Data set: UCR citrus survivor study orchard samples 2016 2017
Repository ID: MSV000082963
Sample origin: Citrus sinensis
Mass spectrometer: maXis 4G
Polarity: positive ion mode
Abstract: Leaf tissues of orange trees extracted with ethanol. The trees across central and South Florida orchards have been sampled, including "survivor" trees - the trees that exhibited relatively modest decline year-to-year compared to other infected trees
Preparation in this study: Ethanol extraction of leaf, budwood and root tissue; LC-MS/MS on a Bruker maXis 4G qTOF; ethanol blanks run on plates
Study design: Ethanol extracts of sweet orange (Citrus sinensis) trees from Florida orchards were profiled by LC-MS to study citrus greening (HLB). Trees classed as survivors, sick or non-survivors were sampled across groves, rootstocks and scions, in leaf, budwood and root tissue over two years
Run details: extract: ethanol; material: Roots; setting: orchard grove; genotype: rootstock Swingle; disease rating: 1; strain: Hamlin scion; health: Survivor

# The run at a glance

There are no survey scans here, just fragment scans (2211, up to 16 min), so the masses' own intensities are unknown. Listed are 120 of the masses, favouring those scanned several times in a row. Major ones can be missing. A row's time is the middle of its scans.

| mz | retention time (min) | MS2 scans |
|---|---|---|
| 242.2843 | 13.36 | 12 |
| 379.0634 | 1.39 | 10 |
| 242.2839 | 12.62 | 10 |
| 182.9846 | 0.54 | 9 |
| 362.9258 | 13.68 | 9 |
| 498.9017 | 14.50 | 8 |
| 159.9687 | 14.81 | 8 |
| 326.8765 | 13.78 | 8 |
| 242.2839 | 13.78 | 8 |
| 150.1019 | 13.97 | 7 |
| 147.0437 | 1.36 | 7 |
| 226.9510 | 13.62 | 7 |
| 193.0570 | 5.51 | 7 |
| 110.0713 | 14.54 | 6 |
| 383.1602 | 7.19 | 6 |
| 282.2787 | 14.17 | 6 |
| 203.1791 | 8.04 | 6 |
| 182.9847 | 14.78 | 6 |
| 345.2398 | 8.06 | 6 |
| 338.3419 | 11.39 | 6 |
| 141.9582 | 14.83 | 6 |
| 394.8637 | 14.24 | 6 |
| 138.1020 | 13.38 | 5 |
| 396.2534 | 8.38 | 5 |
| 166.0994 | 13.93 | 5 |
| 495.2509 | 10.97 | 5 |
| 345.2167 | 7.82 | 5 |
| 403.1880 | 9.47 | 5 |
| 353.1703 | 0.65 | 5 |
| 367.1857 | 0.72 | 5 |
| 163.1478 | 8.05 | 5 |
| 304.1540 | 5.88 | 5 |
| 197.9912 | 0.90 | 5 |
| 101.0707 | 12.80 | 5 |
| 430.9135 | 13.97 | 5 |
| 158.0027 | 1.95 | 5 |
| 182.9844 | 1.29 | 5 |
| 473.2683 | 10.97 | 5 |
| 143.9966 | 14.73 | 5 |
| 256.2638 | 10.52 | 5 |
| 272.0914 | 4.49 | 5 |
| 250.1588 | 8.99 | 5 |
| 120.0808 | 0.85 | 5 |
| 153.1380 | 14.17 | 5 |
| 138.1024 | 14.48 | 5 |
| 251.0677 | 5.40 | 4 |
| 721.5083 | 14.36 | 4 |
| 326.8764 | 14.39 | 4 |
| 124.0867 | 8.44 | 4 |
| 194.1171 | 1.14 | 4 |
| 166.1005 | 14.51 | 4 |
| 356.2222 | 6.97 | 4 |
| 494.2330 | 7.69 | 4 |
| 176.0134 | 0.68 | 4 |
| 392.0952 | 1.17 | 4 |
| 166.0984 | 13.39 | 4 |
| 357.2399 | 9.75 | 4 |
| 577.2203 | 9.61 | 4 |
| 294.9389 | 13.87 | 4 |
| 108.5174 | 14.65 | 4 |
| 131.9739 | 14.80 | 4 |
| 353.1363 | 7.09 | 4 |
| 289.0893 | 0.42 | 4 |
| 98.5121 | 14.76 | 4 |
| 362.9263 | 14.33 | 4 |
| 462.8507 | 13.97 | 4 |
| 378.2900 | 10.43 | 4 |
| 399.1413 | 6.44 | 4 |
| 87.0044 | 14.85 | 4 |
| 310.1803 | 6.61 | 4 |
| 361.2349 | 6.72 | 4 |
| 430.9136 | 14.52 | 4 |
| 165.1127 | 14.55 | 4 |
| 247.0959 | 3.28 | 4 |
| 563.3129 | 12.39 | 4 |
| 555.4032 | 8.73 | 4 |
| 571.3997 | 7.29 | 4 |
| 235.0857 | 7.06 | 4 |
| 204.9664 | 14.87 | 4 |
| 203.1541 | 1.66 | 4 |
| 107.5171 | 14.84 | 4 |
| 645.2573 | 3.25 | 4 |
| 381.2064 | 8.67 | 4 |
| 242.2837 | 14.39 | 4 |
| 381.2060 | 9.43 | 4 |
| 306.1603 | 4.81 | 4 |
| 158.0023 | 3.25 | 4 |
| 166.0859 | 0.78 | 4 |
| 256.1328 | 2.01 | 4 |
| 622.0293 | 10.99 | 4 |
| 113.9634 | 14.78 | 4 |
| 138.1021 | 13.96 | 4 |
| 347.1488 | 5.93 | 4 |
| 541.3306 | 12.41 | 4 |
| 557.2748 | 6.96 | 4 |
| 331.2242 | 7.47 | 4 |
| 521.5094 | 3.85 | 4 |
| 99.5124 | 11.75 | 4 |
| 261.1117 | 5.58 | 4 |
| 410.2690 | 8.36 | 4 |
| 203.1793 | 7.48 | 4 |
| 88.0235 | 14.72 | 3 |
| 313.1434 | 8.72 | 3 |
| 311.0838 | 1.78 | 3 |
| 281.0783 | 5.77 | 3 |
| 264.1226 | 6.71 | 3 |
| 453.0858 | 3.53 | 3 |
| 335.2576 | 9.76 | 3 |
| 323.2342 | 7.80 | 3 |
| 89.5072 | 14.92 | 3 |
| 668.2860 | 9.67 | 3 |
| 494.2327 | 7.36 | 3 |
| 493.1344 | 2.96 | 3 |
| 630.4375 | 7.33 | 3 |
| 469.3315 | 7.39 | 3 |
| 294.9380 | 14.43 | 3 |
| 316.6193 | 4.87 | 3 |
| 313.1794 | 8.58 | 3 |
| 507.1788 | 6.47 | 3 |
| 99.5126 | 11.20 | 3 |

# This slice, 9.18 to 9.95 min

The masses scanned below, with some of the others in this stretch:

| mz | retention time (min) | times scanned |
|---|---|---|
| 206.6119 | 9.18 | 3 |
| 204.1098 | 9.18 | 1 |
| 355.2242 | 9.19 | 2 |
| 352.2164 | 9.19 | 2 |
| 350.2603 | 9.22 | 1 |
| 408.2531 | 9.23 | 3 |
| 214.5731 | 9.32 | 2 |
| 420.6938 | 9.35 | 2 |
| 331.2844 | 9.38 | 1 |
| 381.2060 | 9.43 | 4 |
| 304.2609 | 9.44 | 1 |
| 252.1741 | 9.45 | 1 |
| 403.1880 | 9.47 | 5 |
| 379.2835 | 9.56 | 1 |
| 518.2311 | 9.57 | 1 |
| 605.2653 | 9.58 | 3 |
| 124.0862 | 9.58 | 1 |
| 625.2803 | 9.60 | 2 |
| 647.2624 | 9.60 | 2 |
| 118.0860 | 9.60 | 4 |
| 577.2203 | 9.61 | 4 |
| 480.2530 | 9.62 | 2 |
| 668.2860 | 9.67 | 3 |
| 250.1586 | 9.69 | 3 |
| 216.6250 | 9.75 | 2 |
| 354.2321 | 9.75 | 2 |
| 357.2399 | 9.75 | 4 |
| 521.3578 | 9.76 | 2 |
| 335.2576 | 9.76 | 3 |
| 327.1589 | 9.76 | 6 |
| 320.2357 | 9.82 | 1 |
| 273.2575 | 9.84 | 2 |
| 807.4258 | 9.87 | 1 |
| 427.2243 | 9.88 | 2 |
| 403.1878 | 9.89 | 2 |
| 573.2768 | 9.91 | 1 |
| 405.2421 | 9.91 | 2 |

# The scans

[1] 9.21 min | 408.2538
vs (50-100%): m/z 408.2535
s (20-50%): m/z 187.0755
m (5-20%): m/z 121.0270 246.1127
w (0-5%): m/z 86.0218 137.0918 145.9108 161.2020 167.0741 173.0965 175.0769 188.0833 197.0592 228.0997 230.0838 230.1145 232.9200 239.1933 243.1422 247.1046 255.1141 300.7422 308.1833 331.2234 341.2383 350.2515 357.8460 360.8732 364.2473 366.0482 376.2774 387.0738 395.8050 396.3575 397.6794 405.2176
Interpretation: Tentative composition C26H34NO3+.
Annotated peaks:
- 408.2535 = precursor
- 331.2234 = C21H31O3+ (loss of C5H3N)
- 246.1127 = C14H16NO3+ (loss of C12H18)
- 228.0997 = C14H14NO2+ (loss of C12H20O)
- 197.0592 = C13H9O2+
- 187.0755 = C12H11O2+
- 173.0965 = C12H13O+
- 121.0270 = C7H5O2+

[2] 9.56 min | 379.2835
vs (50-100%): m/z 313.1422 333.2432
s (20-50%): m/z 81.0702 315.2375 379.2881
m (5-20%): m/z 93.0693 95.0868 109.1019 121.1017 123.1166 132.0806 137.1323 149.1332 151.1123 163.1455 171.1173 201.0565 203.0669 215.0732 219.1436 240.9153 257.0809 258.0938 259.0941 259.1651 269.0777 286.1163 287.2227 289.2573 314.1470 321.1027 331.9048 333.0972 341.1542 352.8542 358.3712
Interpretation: Tentative composition C23H39O4+.

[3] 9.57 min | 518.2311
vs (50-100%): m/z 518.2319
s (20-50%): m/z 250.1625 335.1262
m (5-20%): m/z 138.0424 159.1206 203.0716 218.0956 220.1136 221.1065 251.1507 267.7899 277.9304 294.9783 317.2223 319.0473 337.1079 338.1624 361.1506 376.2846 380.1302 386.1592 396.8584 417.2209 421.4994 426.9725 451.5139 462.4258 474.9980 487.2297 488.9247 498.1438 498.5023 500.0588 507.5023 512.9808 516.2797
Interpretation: Tentative composition C32H33NNaO4+. Another ion of the same compound would help confirm this.

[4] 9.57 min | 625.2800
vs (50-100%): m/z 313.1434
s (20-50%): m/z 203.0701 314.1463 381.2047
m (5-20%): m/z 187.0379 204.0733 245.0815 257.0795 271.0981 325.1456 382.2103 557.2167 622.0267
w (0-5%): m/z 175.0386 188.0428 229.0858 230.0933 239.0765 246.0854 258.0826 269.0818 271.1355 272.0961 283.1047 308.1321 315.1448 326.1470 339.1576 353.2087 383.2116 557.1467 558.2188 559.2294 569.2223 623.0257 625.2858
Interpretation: Ion formula C38H41O8+; adduct and structure open.
Annotated peaks:
- 557.2167 = C33H33O8+ (loss of C5H8)
- 381.2047 = C24H29O4+
- 325.1456 = C20H21O4+
- 313.1434 = C19H21O4+
- 271.0981 = C16H15O4+
- 257.0795 = C15H13O4+
- 245.0815 = C14H13O4+
- 203.0701 = C12H11O3+
- 187.0379 = C11H7O3+
- 175.0386 = C10H7O3+

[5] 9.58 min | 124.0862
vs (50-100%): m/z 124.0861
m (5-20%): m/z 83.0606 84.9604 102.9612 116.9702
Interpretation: Tentative composition C6H10N3+.

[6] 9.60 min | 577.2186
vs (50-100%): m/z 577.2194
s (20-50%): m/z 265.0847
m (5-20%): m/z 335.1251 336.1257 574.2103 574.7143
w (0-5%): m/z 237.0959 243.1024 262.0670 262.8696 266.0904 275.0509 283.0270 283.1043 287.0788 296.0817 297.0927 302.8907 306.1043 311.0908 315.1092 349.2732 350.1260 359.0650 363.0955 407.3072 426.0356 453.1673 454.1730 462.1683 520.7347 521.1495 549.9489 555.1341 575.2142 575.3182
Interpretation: C34H34NaO7+; most likely C34H34O7 as [M+Na]+. No structure assigned.
Annotated peaks:
- 577.2194 = precursor
- 363.0955 = C23H16NaO3+
- 359.0650 = C23H12NaO3+
- 243.1024 = C15H15O3+
- 237.0959 = C9H17O7+
Candidates for C34H34O7 [M+Na]+, with the chance of each:
- C=CC(C)(C)c1c2c3c(c4ccc(=O)oc14)OC(C)(C=Cc1c(OC)ccc4ccc(=O)oc14)CC3CC(C)(C)O2: 0.12
- C=CC(C)(C)c1c2c3c(c4ccc(=O)oc14)OC(C)(C=Cc1cc4ccc(=O)oc4cc1OC)CC3CC(C)(C)O2 (in silico): 0.07
- something else: 0.81

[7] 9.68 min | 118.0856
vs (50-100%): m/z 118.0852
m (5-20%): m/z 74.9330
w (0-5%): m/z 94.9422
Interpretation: Tentative composition C5H12NO2+.

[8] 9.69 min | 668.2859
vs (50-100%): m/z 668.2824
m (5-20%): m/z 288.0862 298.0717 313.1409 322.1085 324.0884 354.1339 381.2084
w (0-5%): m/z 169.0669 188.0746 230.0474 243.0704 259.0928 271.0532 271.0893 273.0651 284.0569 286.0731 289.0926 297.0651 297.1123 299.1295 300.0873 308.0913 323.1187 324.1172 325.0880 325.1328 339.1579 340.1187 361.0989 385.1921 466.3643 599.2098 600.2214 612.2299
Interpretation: C39H42NO9+; most likely C39H41NO9 as [M+H]+. No structure assigned. Likely class: Quinolines and derivatives. This scan alone may not settle the call.
Annotated peaks:
- 668.2824 = precursor
- 600.2214 = C34H34NO9+ (loss of C5H8)
- 385.1921 = C30H25+
- 354.1339 = C20H20NO5+
- 340.1187 = C19H18NO5+
- 339.1579 = C21H23O4+
- 324.0884 = C18H14NO5+
- 322.1085 = C19H16NO4+
- 313.1409 = C19H21O4+
- 308.0913 = C18H14NO4+
- 300.0873 = C16H14NO5+
- 298.0717 = C16H12NO5+
- 297.1123 = C18H17O4+
- 289.0926 = C12H17O8+
- 288.0862 = C15H14NO5+
- 284.0569 = C15H10NO5+
- 243.0704 = C7H15O9+
Candidates for C39H41NO9 [M+H]+, with the chance of each:
- C=CC(C)(C)c1cc2c(O)c3c(c(C(C)(C)C=C)c2oc1=O)OC(C)(C)CC3c1c(OC)cc(O)c2c(=O)c3ccc(O)c(OC)c3[nH]c12: 0.15
- something else: 0.85

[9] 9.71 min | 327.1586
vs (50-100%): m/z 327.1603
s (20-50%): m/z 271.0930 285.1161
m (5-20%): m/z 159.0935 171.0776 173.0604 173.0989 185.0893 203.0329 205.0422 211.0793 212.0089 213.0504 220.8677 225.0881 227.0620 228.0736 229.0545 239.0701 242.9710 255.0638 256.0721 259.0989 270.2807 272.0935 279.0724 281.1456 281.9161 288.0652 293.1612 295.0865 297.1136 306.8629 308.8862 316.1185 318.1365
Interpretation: C20H23O4+; most likely C20H22O4 as [M+H]+. No structure assigned.

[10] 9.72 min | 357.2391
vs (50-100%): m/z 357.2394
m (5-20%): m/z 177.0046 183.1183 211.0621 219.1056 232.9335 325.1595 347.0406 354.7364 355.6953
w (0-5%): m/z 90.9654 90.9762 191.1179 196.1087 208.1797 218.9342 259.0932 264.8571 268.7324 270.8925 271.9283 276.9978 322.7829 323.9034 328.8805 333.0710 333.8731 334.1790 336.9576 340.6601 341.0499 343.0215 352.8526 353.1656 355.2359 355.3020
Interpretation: Ion formula C21H34NaO3+; adduct and structure open. Another ion of the same compound would help confirm this.

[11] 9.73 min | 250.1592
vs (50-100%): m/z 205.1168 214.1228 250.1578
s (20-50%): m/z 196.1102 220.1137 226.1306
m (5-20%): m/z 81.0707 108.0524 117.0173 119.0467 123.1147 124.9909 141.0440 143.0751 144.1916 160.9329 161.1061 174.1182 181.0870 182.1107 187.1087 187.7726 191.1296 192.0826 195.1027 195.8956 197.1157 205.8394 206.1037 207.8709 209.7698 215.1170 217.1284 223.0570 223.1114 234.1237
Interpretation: Tentative composition C18H20N+. This scan alone may not settle the call. Much of the strong signal is not assigned to this ion.

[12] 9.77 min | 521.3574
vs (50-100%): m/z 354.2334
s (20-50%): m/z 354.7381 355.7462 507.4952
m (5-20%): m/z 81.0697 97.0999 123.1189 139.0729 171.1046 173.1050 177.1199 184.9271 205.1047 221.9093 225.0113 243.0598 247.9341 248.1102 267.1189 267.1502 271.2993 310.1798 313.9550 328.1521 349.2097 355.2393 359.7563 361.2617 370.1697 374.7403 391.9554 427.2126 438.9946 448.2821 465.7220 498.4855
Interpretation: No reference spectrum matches. Formula: undetermined. By mass alone: 97.0999 C7H13+, 81.0697 C6H9+.

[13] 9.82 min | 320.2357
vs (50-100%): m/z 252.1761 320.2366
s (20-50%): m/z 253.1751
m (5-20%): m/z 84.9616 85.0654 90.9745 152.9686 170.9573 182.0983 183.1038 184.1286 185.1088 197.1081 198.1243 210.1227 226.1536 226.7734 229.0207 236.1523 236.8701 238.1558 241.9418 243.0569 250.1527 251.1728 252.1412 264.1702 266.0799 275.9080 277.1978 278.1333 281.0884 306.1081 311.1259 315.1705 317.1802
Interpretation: Tentative composition C23H30N+. This scan alone may not settle the call.

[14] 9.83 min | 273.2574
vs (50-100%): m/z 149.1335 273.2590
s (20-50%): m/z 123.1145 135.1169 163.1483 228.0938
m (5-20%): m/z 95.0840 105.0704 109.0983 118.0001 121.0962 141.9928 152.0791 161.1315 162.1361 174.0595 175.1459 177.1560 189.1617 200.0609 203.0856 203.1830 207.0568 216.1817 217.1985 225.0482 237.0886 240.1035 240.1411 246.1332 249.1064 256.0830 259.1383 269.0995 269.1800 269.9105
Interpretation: Ion formula C20H33+; adduct and structure open.

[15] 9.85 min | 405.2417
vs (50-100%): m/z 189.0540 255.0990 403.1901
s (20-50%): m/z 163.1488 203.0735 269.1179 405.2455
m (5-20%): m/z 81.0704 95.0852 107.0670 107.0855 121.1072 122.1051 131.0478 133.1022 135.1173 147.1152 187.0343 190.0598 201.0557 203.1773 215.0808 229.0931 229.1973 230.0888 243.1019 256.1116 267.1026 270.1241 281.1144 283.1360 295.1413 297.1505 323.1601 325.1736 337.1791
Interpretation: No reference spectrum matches. Formula: undetermined. By mass alone: 163.1488 C12H19+, 135.1173 C10H15+, 107.0855 C8H11+, 95.0852 C7H11+, 81.0704 C6H9+.

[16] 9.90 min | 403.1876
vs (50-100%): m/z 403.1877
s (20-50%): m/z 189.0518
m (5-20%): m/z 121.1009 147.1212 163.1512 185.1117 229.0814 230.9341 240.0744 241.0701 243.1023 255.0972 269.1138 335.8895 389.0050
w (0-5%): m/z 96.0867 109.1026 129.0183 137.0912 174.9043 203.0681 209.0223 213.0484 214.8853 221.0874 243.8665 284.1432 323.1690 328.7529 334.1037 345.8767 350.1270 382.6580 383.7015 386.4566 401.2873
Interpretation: Tentative composition C24H28NaO4+. Another ion of the same compound would help confirm this.

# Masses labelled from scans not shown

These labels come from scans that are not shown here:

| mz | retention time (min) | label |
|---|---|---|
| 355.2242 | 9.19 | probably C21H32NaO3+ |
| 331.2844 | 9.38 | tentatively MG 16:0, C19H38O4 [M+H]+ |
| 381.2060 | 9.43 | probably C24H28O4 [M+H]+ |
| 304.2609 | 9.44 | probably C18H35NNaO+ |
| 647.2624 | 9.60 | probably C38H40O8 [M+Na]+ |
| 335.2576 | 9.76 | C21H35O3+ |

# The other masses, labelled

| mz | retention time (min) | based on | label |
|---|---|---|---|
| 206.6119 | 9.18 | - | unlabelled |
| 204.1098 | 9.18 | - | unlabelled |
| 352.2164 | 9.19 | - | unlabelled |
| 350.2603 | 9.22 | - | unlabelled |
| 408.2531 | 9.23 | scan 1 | tentatively C26H34NO3+ |
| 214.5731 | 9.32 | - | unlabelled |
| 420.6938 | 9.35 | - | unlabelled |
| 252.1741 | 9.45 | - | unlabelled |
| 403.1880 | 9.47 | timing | probably [M+Na]+ of the molecule that gives 381.2060 (C24H28O4) |
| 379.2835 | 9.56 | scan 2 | tentatively C23H39O4+ |
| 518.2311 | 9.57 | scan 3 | tentatively C32H33NNaO4+ |
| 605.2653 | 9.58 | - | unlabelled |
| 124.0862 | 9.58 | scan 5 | tentatively C6H10N3+ |
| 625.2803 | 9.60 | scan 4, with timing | probably [M+H]+ of the molecule that gives 647.2624 (C38H40O8) |
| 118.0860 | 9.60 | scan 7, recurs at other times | tentatively C5H12NO2+ (perhaps background, or a peak's tail) |
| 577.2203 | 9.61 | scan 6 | probably C34H34O7 [M+Na]+ |
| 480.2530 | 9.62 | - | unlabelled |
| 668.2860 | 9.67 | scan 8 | probably C39H41NO9 [M+H]+ |
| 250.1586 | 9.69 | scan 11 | tentatively C18H20N+ (the spectrum may be mixed) |
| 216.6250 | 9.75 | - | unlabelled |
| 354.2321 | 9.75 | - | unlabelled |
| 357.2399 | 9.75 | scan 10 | probably C21H34NaO3+ |
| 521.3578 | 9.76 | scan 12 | unlabelled |
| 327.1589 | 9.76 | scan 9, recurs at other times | probably C20H22O4 [M+H]+ (perhaps background, or a peak's tail) |
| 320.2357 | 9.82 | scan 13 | tentatively C23H30N+ |
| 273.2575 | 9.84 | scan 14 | probably C20H33+ |
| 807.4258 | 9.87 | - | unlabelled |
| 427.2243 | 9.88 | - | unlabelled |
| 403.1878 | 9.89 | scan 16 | tentatively C24H28NaO4+ |
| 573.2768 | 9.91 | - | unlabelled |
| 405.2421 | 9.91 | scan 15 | unlabelled |

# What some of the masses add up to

- At 9.43 min, 2 masses probably come from one molecule, C24H28O4: 381.2060 [M+H]+ and 403.1880 [M+Na]+.
- At 9.60 min, 2 masses probably come from one molecule, C38H40O8: 647.2624 [M+Na]+ and 625.2803 [M+H]+.